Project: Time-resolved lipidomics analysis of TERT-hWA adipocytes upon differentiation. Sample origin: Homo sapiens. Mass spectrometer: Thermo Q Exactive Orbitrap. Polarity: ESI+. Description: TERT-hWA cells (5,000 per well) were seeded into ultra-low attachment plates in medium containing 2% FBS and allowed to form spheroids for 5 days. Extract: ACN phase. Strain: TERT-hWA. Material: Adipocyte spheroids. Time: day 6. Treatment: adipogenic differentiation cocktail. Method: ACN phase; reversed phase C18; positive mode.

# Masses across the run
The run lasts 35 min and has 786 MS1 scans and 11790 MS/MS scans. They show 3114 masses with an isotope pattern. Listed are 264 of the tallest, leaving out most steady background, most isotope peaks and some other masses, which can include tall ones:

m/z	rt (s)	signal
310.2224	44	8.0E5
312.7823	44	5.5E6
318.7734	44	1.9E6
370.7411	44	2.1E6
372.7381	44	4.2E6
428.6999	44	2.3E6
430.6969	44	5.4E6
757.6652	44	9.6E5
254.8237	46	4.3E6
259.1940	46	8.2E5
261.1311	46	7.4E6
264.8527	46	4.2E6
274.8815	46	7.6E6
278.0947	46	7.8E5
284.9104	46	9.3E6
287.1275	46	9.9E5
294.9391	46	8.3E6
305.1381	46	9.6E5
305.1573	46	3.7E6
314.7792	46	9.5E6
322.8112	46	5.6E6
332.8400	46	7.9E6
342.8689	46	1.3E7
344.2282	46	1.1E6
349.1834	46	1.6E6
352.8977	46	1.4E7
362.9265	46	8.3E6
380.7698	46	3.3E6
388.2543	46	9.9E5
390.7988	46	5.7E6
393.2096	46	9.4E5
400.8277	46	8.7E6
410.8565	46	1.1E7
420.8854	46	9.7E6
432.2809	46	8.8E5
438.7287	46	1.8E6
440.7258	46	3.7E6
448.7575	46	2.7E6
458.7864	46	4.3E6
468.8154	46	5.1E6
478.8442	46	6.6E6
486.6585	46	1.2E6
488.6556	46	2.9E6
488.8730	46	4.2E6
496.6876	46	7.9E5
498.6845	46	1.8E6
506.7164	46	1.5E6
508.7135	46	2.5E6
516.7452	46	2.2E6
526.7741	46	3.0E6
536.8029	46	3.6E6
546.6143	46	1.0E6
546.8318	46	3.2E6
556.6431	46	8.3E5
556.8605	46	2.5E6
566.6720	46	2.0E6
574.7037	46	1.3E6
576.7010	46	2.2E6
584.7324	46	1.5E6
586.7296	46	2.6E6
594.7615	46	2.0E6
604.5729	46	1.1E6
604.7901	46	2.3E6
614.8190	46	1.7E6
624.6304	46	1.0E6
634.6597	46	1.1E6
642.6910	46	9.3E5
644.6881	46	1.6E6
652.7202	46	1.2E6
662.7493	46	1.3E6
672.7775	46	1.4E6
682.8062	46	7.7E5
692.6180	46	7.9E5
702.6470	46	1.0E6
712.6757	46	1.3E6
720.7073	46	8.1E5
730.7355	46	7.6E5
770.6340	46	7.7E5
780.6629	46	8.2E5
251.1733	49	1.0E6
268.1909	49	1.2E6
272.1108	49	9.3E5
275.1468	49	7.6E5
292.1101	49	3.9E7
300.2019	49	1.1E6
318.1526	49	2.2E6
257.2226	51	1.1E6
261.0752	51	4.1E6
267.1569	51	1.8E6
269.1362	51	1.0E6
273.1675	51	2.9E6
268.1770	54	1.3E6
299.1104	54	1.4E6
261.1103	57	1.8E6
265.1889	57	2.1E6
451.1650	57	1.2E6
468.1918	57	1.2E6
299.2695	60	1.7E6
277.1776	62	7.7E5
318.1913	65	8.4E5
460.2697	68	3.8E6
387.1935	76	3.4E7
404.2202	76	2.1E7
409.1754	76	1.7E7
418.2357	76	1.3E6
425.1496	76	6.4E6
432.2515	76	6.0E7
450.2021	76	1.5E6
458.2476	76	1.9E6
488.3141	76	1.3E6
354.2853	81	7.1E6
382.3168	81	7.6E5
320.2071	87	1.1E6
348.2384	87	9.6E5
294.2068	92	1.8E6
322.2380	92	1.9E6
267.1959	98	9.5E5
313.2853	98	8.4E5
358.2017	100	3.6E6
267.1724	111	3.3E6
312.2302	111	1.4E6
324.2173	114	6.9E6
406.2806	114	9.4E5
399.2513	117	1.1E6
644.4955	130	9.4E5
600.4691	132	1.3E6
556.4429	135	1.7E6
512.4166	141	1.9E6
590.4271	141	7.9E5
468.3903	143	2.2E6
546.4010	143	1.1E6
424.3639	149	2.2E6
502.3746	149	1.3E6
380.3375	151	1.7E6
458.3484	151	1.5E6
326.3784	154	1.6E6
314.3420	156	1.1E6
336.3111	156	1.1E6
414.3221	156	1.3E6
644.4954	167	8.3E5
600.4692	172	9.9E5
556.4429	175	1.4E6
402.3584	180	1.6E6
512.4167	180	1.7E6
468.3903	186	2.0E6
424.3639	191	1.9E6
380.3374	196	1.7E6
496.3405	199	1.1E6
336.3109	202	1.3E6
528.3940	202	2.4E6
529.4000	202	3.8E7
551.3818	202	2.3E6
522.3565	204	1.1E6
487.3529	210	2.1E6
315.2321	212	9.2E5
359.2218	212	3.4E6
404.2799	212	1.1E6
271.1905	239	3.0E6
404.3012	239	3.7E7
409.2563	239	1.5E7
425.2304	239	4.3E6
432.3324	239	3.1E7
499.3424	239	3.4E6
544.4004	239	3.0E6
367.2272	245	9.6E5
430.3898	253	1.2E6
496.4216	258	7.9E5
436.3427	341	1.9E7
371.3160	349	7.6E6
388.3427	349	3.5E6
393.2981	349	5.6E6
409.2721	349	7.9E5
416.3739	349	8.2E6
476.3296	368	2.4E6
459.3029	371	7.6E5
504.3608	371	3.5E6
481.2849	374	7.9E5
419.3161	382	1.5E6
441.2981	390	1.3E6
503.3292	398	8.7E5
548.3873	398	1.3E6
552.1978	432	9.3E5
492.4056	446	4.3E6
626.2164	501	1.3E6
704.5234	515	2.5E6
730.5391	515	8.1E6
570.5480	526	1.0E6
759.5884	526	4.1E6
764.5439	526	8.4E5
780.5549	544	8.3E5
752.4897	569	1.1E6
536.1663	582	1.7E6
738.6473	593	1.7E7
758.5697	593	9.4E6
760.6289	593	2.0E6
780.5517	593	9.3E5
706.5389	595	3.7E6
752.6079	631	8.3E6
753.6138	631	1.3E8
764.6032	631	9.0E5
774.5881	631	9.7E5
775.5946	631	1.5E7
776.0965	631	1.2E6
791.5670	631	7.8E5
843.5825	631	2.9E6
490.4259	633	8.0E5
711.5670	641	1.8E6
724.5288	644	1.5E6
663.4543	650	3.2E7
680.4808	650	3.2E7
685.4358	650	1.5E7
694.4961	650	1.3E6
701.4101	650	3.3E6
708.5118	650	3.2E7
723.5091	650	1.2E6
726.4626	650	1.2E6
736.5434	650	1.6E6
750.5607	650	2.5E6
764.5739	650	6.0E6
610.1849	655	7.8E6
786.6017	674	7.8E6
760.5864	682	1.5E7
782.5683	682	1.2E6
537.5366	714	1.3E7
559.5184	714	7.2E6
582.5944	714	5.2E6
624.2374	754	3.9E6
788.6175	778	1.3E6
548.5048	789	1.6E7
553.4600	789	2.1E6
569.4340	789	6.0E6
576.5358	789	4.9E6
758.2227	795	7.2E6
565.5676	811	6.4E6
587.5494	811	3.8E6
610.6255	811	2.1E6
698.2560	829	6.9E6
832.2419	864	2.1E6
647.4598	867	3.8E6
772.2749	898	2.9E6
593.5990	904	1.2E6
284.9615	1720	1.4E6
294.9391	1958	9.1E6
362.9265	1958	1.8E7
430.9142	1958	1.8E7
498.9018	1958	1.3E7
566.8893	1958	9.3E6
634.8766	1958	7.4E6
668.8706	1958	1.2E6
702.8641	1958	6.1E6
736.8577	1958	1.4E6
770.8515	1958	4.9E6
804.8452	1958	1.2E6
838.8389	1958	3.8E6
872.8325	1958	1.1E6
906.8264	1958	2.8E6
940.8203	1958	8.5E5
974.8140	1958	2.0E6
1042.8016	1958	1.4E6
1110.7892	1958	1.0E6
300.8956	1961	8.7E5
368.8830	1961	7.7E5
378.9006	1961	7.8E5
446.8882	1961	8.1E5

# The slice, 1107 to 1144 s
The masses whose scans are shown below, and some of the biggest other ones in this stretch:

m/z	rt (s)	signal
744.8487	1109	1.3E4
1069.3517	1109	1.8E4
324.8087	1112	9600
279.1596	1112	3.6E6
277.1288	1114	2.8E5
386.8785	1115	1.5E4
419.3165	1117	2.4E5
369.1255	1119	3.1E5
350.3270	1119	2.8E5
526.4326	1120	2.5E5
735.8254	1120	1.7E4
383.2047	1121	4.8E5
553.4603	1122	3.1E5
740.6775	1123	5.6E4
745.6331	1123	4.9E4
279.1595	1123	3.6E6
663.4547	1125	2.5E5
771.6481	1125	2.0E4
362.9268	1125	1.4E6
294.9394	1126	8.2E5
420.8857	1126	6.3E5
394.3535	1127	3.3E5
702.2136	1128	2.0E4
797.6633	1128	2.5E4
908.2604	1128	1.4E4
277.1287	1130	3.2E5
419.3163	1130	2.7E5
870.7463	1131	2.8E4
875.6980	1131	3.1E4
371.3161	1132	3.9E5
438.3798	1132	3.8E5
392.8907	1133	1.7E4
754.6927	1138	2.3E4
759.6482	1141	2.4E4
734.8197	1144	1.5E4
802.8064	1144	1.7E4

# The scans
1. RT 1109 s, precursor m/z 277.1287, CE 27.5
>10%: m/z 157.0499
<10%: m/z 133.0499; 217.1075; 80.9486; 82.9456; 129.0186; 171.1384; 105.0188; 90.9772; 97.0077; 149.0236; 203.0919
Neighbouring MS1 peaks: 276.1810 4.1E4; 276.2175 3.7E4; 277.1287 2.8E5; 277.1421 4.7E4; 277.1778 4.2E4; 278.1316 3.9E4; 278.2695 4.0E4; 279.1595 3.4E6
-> Level 2: Triethyl citrate | C12H20O7 | [M+H]+ | CCOC(=O)CC(O)(CC(=O)OCC)C(=O)OCC. Compound class: Carboxylic acids and derivatives.
Annotated peaks: 105.0188 C3H5O4+ | 129.0186 C5H5O4+ | 133.0499 C5H9O4+ | 157.0499 C7H9O4+ | 203.0919 C9H15O5+ (C3H6O2 lost)

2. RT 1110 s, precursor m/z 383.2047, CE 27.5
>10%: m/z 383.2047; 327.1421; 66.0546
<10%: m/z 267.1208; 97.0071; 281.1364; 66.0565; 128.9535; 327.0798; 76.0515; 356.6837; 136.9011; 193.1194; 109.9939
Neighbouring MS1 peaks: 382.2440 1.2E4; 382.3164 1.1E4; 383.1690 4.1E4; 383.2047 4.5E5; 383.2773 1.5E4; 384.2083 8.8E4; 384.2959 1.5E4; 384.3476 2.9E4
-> Tributyl citrate, CCCCOC(=O)CC(O)(CC(=O)OCCCC)C(=O)OCCCC or a close isomer (C18H32O7, [M+Na]+). Confidence 0.90. Class: Carboxylic acids and derivatives.
Annotated peaks: 267.1208 C12H20NaO5+ | 281.1364 C13H22NaO5+ | 327.1421 C14H24NaO7+ (C4H8 lost) | 383.2047 C18H32NaO7+ precursor
Structure candidates for C18H32O7 [M+Na]+, most likely first: Tributyl citrate, CCCCOC(=O)CC(O)(CC(=O)OCCCC)C(=O)OCCCC: 0.34 | tris(2-methylpropyl) 2-hydroxypropane-1,2,3-tricarboxylate, CC(C)COC(=O)CC(O)(CC(=O)OCC(C)C)C(=O)OCC(C)C: 0.16 | other: 0.50

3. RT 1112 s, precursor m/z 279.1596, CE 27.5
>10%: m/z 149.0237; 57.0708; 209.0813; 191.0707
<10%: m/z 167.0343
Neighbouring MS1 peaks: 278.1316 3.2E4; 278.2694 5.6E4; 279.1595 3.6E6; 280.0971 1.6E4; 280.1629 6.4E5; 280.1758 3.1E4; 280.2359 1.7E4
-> C16H23O4+; most likely C16H22O4 as [M+H]+. No structure assigned. Confidence 0.96.
Annotated peaks: 57.0708 C4H9+ | 149.0237 C8H5O3+ | 167.0343 C8H7O4+ | 191.0707 C11H11O3+ (C5H12O lost) | 209.0813 C11H13O4+ (C5H10 lost)
Structure candidates for C16H22O4 [M+H]+, most likely first: 2-O-pentan-2-yl 1-O-propyl benzene-1,2-dicarboxylate, CCCOC(=O)c1ccccc1C(=O)OC(C)CCC: 0.06 | Dibutyl phthalate, CCCCOC(=O)c1ccccc1C(=O)OCCCC: 0.04 | Diisobutyl phthalate, CC(C)COC(=O)c1ccccc1C(=O)OCC(C)C: 0.03 | other: 0.87

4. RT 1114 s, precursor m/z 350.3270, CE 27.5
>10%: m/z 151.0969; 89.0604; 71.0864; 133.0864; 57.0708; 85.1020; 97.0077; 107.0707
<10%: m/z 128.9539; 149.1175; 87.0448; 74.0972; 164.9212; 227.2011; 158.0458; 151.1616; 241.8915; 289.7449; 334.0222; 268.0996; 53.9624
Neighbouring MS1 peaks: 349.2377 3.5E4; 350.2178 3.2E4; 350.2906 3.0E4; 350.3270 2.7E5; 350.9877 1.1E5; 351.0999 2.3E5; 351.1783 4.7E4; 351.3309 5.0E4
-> C19H44NO4+; most likely C19H40O4 as [M+NH4]+. No structure assigned. Confidence 0.91. Class: Organooxygen compounds.
Annotated peaks: 57.0708 C4H9+ | 71.0864 C5H11+ | 85.1020 C6H13+ | 87.0448 C4H7O2+ | 107.0707 C4H11O3+ | 149.1175 C7H17O3+ | 151.0969 C6H15O4+
Structure candidates for C19H40O4 [M+NH4]+, most likely first: 2-[2-(2-tridecoxyethoxy)ethoxy]ethanol, CCCCCCCCCCCCCOCCOCCOCCO: 0.50 | 2-[2-(2-tridecan-2-yloxyethoxy)ethoxy]ethanol, CCCCCCCCCCCC(C)OCCOCCOCCO: 0.07 | 2-[2-[2-(11-methyldodecoxy)ethoxy]ethoxy]ethanol, CC(C)CCCCCCCCCCOCCOCCOCCO: 0.03 | other: 0.40

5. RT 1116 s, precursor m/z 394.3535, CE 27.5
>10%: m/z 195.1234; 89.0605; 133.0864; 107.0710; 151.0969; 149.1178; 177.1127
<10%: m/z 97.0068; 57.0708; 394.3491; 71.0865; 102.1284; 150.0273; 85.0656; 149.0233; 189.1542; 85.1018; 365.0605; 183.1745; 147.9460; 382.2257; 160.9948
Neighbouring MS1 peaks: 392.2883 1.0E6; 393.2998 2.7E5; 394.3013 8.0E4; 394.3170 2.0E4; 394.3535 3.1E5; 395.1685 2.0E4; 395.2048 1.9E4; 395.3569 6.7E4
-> C21H48NO5+; most likely C21H44O5 as [M+NH4]+. No structure assigned. Confidence 0.96. Class: Organooxygen compounds.
Annotated peaks: 57.0708 C4H9+ | 71.0865 C5H11+ | 85.0656 C5H9O+ | 107.0710 C4H11O3+ | 149.1178 C7H17O3+ | 151.0969 C6H15O4+ | 195.1234 C8H19O5+
Structure candidates for C21H44O5 [M+NH4]+, most likely first: 2-[2-[2-(2-tridecoxyethoxy)ethoxy]ethoxy]ethanol, CCCCCCCCCCCCCOCCOCCOCCOCCO: 0.13 | 2-[2-[2-(2-tridecan-7-yloxyethoxy)ethoxy]ethoxy]ethanol, CCCCCCC(CCCCCC)OCCOCCOCCOCCO: 0.06 | CCCCCCCCCCCC(C)OCCOCCOCCOCCO (in silico): 0.04 | other: 0.77

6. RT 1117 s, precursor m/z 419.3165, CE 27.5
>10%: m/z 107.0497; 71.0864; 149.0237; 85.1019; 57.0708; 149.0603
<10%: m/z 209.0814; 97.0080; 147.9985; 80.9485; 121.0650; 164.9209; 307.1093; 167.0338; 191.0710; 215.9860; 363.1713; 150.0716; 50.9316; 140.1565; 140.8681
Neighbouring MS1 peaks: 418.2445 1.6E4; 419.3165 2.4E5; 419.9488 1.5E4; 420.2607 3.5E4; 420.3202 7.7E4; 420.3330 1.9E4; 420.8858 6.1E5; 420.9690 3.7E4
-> C26H43O4+; most likely C26H42O4 as [M+H]+. No structure assigned. Confidence 0.98.
Annotated peaks: 57.0708 C4H9+ | 71.0864 C5H11+ | 85.1019 C6H13+ | 107.0497 C7H7O+ | 149.0237 C8H5O3+ | 149.0603 C9H9O2+ | 209.0814 C11H13O4+

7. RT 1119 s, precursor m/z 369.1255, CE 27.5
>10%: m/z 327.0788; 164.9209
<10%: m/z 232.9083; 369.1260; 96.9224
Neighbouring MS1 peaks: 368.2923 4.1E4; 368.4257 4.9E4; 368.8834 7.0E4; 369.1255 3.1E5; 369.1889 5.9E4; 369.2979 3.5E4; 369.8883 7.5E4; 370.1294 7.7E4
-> C21H22O4P+; most likely C21H21O4P as [M+H]+. No structure assigned. Confidence 0.97. Class: Organic phosphoric acids and derivatives.
Annotated peaks: 327.0788 C18H16O4P+ (C3H6 lost) | 369.1260 C21H22O4P+ precursor
Structure candidates for C21H21O4P [M+H]+, most likely first: 2-Isopropylphenyl diphenyl phosphate, CC(C)c1ccccc1OP(=O)(Oc1ccccc1)Oc1ccccc1: 0.24 | diphenyl (4-propan-2-ylphenyl) phosphate, CC(C)c1ccc(OP(=O)(Oc2ccccc2)Oc2ccccc2)cc1: 0.07 | other: 0.69

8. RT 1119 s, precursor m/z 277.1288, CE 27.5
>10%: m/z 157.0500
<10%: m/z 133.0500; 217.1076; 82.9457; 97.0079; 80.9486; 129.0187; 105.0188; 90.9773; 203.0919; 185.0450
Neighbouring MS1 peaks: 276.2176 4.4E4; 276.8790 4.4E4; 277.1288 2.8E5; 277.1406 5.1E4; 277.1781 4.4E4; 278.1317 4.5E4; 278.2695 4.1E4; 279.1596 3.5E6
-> Putatively Triethyl citrate (C12H20O7, [M+H]+): C(=O)(CC(O)(CC(=O)OCC)C(=O)OCC)OCC. Class: Organic acids and derivatives > Carboxylic acids and derivatives.
Annotated peaks: 105.0188 C3H5O4+ | 129.0187 C5H5O4+ | 133.0500 C5H9O4+ | 157.0500 C7H9O4+ | 203.0919 C9H15O5+ (C3H6O2 lost)

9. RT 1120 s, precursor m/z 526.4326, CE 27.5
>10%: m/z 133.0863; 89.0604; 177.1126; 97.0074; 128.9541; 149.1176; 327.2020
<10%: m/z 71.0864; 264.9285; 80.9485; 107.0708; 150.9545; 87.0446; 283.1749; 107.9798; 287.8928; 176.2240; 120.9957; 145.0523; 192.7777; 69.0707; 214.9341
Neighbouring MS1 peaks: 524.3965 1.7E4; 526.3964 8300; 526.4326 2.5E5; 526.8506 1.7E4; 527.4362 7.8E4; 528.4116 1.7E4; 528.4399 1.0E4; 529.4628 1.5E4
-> C27H60NO8+; most likely C27H56O8 as [M+NH4]+. No structure assigned. Confidence 0.91. Class: Organooxygen compounds.
Annotated peaks: 71.0864 C5H11+ | 107.0708 C4H11O3+ | 149.1176 C7H17O3+ | 327.2020 C14H31O8+
Structure candidates for C27H56O8 [M+NH4]+, most likely first: CCCCCCCCCCCCCOCCOCCOCCOCCOCCOCCOCCO: 0.27 | CC(C)CCCCCCCCCCOCCOCCOCCOCCOCCOCCOCCO: 0.07 | CCCCCCCCCCCC(C)OCCOCCOCCOCCOCCOCCOCCO (in silico): 0.04 | other: 0.62

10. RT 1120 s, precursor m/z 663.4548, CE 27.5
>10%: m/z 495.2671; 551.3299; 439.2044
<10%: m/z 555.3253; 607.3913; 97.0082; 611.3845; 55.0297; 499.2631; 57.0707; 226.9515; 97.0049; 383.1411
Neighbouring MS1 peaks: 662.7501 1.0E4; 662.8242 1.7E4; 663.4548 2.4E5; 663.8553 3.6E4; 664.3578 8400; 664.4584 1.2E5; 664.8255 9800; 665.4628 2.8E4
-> Formula C42H63O4P, ion [M+H]+. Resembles Tris(2,4-di-tert-butylphenyl)phosphate (CC(C)(C)c1ccc(OP(=O)(Oc2ccc(C(C)(C)C)cc2C(C)(C)C)Oc2ccc(C(C)(C)C)cc2C(C)(C)C)c(C(C)(C)C)c1) but not peak for peak; possibly an isomer.
Annotated peaks: 383.1411 C22H24O4P+ | 439.2044 C26H32O4P+ | 495.2671 C30H40O4P+ | 551.3299 C34H48O4P+ | 607.3913 C38H56O4P+ (C4H8 lost)

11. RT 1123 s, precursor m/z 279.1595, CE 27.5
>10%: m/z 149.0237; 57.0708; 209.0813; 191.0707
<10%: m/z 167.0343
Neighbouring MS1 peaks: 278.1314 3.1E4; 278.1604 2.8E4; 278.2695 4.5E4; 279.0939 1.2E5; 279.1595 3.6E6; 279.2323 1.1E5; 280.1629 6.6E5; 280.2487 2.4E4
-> C16H23O4+; most likely C16H22O4 as [M+H]+. No structure assigned. Confidence 0.96. Class: Benzene and substituted derivatives.
Annotated peaks: 57.0708 C4H9+ | 149.0237 C8H5O3+ | 167.0343 C8H7O4+ | 191.0707 C11H11O3+ (C5H12O lost) | 209.0813 C11H13O4+ (C5H10 lost)
Structure candidates for C16H22O4 [M+H]+, most likely first: 2-O-pentan-2-yl 1-O-propyl benzene-1,2-dicarboxylate, CCCOC(=O)c1ccccc1C(=O)OC(C)CCC: 0.06 | Dibutyl phthalate, CCCCOC(=O)c1ccccc1C(=O)OCCCC: 0.04 | Diisobutyl phthalate, CC(C)COC(=O)c1ccccc1C(=O)OCC(C)C: 0.03 | other: 0.87

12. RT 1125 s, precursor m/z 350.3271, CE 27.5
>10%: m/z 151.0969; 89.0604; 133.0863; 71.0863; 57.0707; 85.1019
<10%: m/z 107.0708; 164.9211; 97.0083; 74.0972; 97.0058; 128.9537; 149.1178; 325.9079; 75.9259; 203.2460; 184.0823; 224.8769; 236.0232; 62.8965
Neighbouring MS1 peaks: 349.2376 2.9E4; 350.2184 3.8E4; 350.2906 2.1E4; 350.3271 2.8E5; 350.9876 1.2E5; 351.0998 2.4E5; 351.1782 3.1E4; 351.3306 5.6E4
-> C19H44NO4+; most likely C19H40O4 as [M+NH4]+. No structure assigned. Confidence 0.91. Class: Organooxygen compounds.
Annotated peaks: 57.0707 C4H9+ | 71.0863 C5H11+ | 85.1019 C6H13+ | 107.0708 C4H11O3+ | 149.1178 C7H17O3+ | 151.0969 C6H15O4+
Structure candidates for C19H40O4 [M+NH4]+, most likely first: 2-[2-(2-tridecoxyethoxy)ethoxy]ethanol, CCCCCCCCCCCCCOCCOCCOCCO: 0.50 | 2-[2-(2-tridecan-2-yloxyethoxy)ethoxy]ethanol, CCCCCCCCCCCC(C)OCCOCCOCCO: 0.07 | 2-[2-[2-(11-methyldodecoxy)ethoxy]ethoxy]ethanol, CC(C)CCCCCCCCCCOCCOCCOCCO: 0.03 | other: 0.40

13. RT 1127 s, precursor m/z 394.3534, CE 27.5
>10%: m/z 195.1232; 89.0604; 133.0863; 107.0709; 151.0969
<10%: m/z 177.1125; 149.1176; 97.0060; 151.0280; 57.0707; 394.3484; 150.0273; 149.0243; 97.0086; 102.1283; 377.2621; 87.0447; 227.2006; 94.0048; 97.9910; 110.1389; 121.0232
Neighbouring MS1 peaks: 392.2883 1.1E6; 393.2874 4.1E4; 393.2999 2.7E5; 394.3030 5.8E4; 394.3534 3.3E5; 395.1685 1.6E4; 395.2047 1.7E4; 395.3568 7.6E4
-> C21H48NO5+; most likely C21H44O5 as [M+NH4]+. No structure assigned. Confidence 0.96. Class: Organooxygen compounds.
Annotated peaks: 57.0707 C4H9+ | 107.0709 C4H11O3+ | 149.1176 C7H17O3+ | 151.0969 C6H15O4+ | 195.1232 C8H19O5+
Structure candidates for C21H44O5 [M+NH4]+, most likely first: 2-[2-[2-(2-tridecoxyethoxy)ethoxy]ethoxy]ethanol, CCCCCCCCCCCCCOCCOCCOCCOCCO: 0.13 | 2-[2-[2-(2-tridecan-7-yloxyethoxy)ethoxy]ethoxy]ethanol, CCCCCCC(CCCCCC)OCCOCCOCCOCCO: 0.06 | CCCCCCCCCCCC(C)OCCOCCOCCOCCO (in silico): 0.04 | other: 0.77

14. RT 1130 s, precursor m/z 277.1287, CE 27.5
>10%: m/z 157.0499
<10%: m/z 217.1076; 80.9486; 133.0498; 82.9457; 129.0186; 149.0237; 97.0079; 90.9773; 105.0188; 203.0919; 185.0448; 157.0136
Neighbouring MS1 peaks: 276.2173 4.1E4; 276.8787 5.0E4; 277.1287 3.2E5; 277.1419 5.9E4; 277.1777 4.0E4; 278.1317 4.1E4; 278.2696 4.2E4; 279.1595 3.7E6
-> [M+H]+, C12H20O7, CCOC(=O)CC(O)(CC(=O)OCC)C(=O)OCC, Triethyl citrate [level 2].
Annotated peaks: 105.0188 C3H5O4+ | 129.0186 C5H5O4+ | 133.0498 C5H9O4+ | 157.0499 C7H9O4+ | 203.0919 C9H15O5+ (C3H6O2 lost)

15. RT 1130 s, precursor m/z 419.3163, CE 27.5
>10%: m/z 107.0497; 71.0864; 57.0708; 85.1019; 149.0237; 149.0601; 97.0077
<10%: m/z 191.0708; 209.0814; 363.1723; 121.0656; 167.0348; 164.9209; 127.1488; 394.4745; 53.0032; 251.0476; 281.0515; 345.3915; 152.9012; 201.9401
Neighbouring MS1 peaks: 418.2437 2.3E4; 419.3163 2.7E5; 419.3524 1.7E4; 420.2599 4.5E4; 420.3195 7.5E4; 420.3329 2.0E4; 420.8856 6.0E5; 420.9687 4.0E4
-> C26H43O4+; most likely C26H42O4 as [M+H]+. No structure assigned. Confidence 0.98.
Annotated peaks: 57.0708 C4H9+ | 71.0864 C5H11+ | 85.1019 C6H13+ | 107.0497 C7H7O+ | 149.0237 C8H5O3+ | 149.0601 C9H9O2+ | 191.0708 C11H11O3+

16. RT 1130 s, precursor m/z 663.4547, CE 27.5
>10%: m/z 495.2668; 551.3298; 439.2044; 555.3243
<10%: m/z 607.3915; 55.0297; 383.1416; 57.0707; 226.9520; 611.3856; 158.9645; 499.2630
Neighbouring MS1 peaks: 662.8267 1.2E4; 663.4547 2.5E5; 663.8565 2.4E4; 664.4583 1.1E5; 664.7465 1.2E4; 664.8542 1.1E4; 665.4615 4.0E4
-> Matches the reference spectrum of Tris(2,4-di-tert-butylphenyl)phosphate. Formula C42H63O4P, ion [M+H]+, structure CC(C)(C)c1ccc(OP(=O)(Oc2ccc(C(C)(C)C)cc2C(C)(C)C)Oc2ccc(C(C)(C)C)cc2C(C)(C)C)c(C(C)(C)C)c1.
Annotated peaks: 383.1416 C22H24O4P+ | 439.2044 C26H32O4P+ | 495.2668 C30H40O4P+ | 551.3298 C34H48O4P+ | 607.3915 C38H56O4P+ (C4H8 lost)

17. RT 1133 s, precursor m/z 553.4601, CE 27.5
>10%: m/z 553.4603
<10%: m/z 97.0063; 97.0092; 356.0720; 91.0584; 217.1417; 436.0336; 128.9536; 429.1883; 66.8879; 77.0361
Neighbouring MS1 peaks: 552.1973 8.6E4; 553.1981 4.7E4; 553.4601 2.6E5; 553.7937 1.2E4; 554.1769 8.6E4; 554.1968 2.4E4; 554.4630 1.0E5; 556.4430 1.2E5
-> The ion is C35H62NaO3+. Another ion of the same compound would help confirm this.

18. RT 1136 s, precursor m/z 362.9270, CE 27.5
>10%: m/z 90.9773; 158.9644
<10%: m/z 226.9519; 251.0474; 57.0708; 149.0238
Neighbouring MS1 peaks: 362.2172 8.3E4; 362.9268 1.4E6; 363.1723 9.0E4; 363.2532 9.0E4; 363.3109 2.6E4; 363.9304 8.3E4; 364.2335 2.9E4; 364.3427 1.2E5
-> Likely salt cluster ion. Confidence 0.94.

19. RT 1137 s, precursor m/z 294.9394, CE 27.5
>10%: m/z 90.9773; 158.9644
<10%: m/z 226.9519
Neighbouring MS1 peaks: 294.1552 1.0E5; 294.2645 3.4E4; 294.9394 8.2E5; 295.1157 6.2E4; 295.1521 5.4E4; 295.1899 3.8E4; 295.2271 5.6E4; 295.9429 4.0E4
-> Likely salt cluster ion. Confidence 0.80.

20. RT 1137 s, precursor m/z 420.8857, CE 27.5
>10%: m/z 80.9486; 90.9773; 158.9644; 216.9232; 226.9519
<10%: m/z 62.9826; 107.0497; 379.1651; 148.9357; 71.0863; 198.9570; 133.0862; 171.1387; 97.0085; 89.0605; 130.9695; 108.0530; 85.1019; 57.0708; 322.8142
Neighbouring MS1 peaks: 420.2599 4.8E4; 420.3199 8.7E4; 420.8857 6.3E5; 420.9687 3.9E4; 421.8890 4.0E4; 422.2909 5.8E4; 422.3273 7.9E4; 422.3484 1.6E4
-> Likely inorganic or metal-containing ion. Confidence 0.80.

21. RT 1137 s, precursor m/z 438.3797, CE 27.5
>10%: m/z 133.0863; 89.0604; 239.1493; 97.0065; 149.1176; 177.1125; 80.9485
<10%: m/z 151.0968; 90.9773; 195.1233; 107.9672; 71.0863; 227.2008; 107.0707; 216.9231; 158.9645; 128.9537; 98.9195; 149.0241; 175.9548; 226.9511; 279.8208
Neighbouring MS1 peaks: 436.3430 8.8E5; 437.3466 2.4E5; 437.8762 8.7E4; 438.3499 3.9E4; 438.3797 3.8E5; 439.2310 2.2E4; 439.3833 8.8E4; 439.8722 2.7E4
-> C23H52NO6+; most likely C23H48O6 as [M+NH4]+. No structure assigned. Confidence 0.90.
Annotated peaks: 71.0863 C5H11+ | 107.0707 C4H11O3+ | 149.1176 C7H17O3+ | 151.0968 C6H15O4+ | 195.1233 C8H19O5+ | 227.2008 C14H27O2+ | 239.1493 C10H23O6+

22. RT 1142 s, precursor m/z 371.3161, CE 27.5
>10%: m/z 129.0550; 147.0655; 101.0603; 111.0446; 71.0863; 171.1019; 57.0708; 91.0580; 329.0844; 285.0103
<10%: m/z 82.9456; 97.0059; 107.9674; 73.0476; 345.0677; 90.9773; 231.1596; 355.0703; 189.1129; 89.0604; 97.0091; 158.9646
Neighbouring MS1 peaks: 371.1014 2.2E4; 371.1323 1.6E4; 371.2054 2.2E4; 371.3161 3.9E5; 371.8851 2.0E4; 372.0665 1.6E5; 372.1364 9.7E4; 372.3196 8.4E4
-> [M+H]+ of C22H42O4, probably Di(2-ethylhexyl) adipate, CCCCC(CC)COC(=O)CCCCC(=O)OCC(CC)CCCC. Confidence 0.85.
Annotated peaks: 57.0708 C4H9+ from *CCCC | 71.0863 C5H11+ | 101.0603 C5H9O2+ | 111.0446 C6H7O2+ | 129.0550 C6H9O3+ | 147.0655 C6H11O4+ | 171.1019 C9H15O3+ | 189.1129 C9H17O4+ | 231.1596 C12H23O4+
Structure candidates for C22H42O4 [M+H]+, most likely first: Di(2-ethylhexyl) adipate, CCCCC(CC)COC(=O)CCCCC(=O)OCC(CC)CCCC: 0.85 | other: 0.15

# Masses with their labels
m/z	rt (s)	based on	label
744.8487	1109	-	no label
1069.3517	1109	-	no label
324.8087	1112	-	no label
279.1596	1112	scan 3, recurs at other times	probably C16H22O4 [M+H]+ (perhaps background, or a peak's tail)
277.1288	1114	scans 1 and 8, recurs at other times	putatively Triethyl citrate, C12H20O7 [M+H]+, usually a lab contaminant (perhaps background, or a peak's tail)
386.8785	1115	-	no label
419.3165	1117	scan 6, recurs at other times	probably C26H42O4 [M+H]+ (perhaps background, or a peak's tail)
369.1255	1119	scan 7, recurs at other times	probably C21H21O4P [M+H]+ (perhaps background, or a peak's tail)
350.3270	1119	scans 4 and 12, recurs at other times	probably C19H40O4 [M+NH4]+ (perhaps background, or a peak's tail)
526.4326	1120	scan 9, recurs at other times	probably C27H56O8 [M+NH4]+ (perhaps background, or a peak's tail)
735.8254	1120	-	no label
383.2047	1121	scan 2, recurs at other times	Tributyl citrate or an isomer, C18H32O7 [M+Na]+, usually a lab contaminant (perhaps background, or a peak's tail)
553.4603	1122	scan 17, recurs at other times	probably C35H62NaO3+ (perhaps background, or a peak's tail)
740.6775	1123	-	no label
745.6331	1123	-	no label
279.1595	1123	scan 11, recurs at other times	probably C16H22O4 [M+H]+ (perhaps background, or a peak's tail)
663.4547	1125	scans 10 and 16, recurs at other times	putatively Tris(2,4-di-tert-butylphenyl)phosphate, C42H63O4P [M+H]+, usually a lab contaminant (perhaps background, or a peak's tail)
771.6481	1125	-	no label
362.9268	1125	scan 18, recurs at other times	probably a salt cluster ion (perhaps background, or a peak's tail)
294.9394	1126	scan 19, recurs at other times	probably a salt cluster ion (perhaps background, or a peak's tail)
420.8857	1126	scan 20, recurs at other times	probably an inorganic or metal-containing ion (perhaps background, or a peak's tail)
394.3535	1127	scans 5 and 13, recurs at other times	probably C21H44O5 [M+NH4]+ (perhaps background, or a peak's tail)
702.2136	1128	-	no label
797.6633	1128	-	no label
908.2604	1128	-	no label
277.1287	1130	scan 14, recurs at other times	putatively Triethyl citrate, C12H20O7 [M+H]+, usually a lab contaminant (perhaps background, or a peak's tail)
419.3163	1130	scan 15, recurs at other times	probably C26H42O4 [M+H]+ (perhaps background, or a peak's tail)
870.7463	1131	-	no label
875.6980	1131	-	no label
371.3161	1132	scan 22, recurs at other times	likely Di(2-ethylhexyl) adipate, C22H42O4 [M+H]+, usually a lab contaminant (perhaps background, or a peak's tail)
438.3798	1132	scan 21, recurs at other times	probably C23H48O6 [M+NH4]+ (perhaps background, or a peak's tail)
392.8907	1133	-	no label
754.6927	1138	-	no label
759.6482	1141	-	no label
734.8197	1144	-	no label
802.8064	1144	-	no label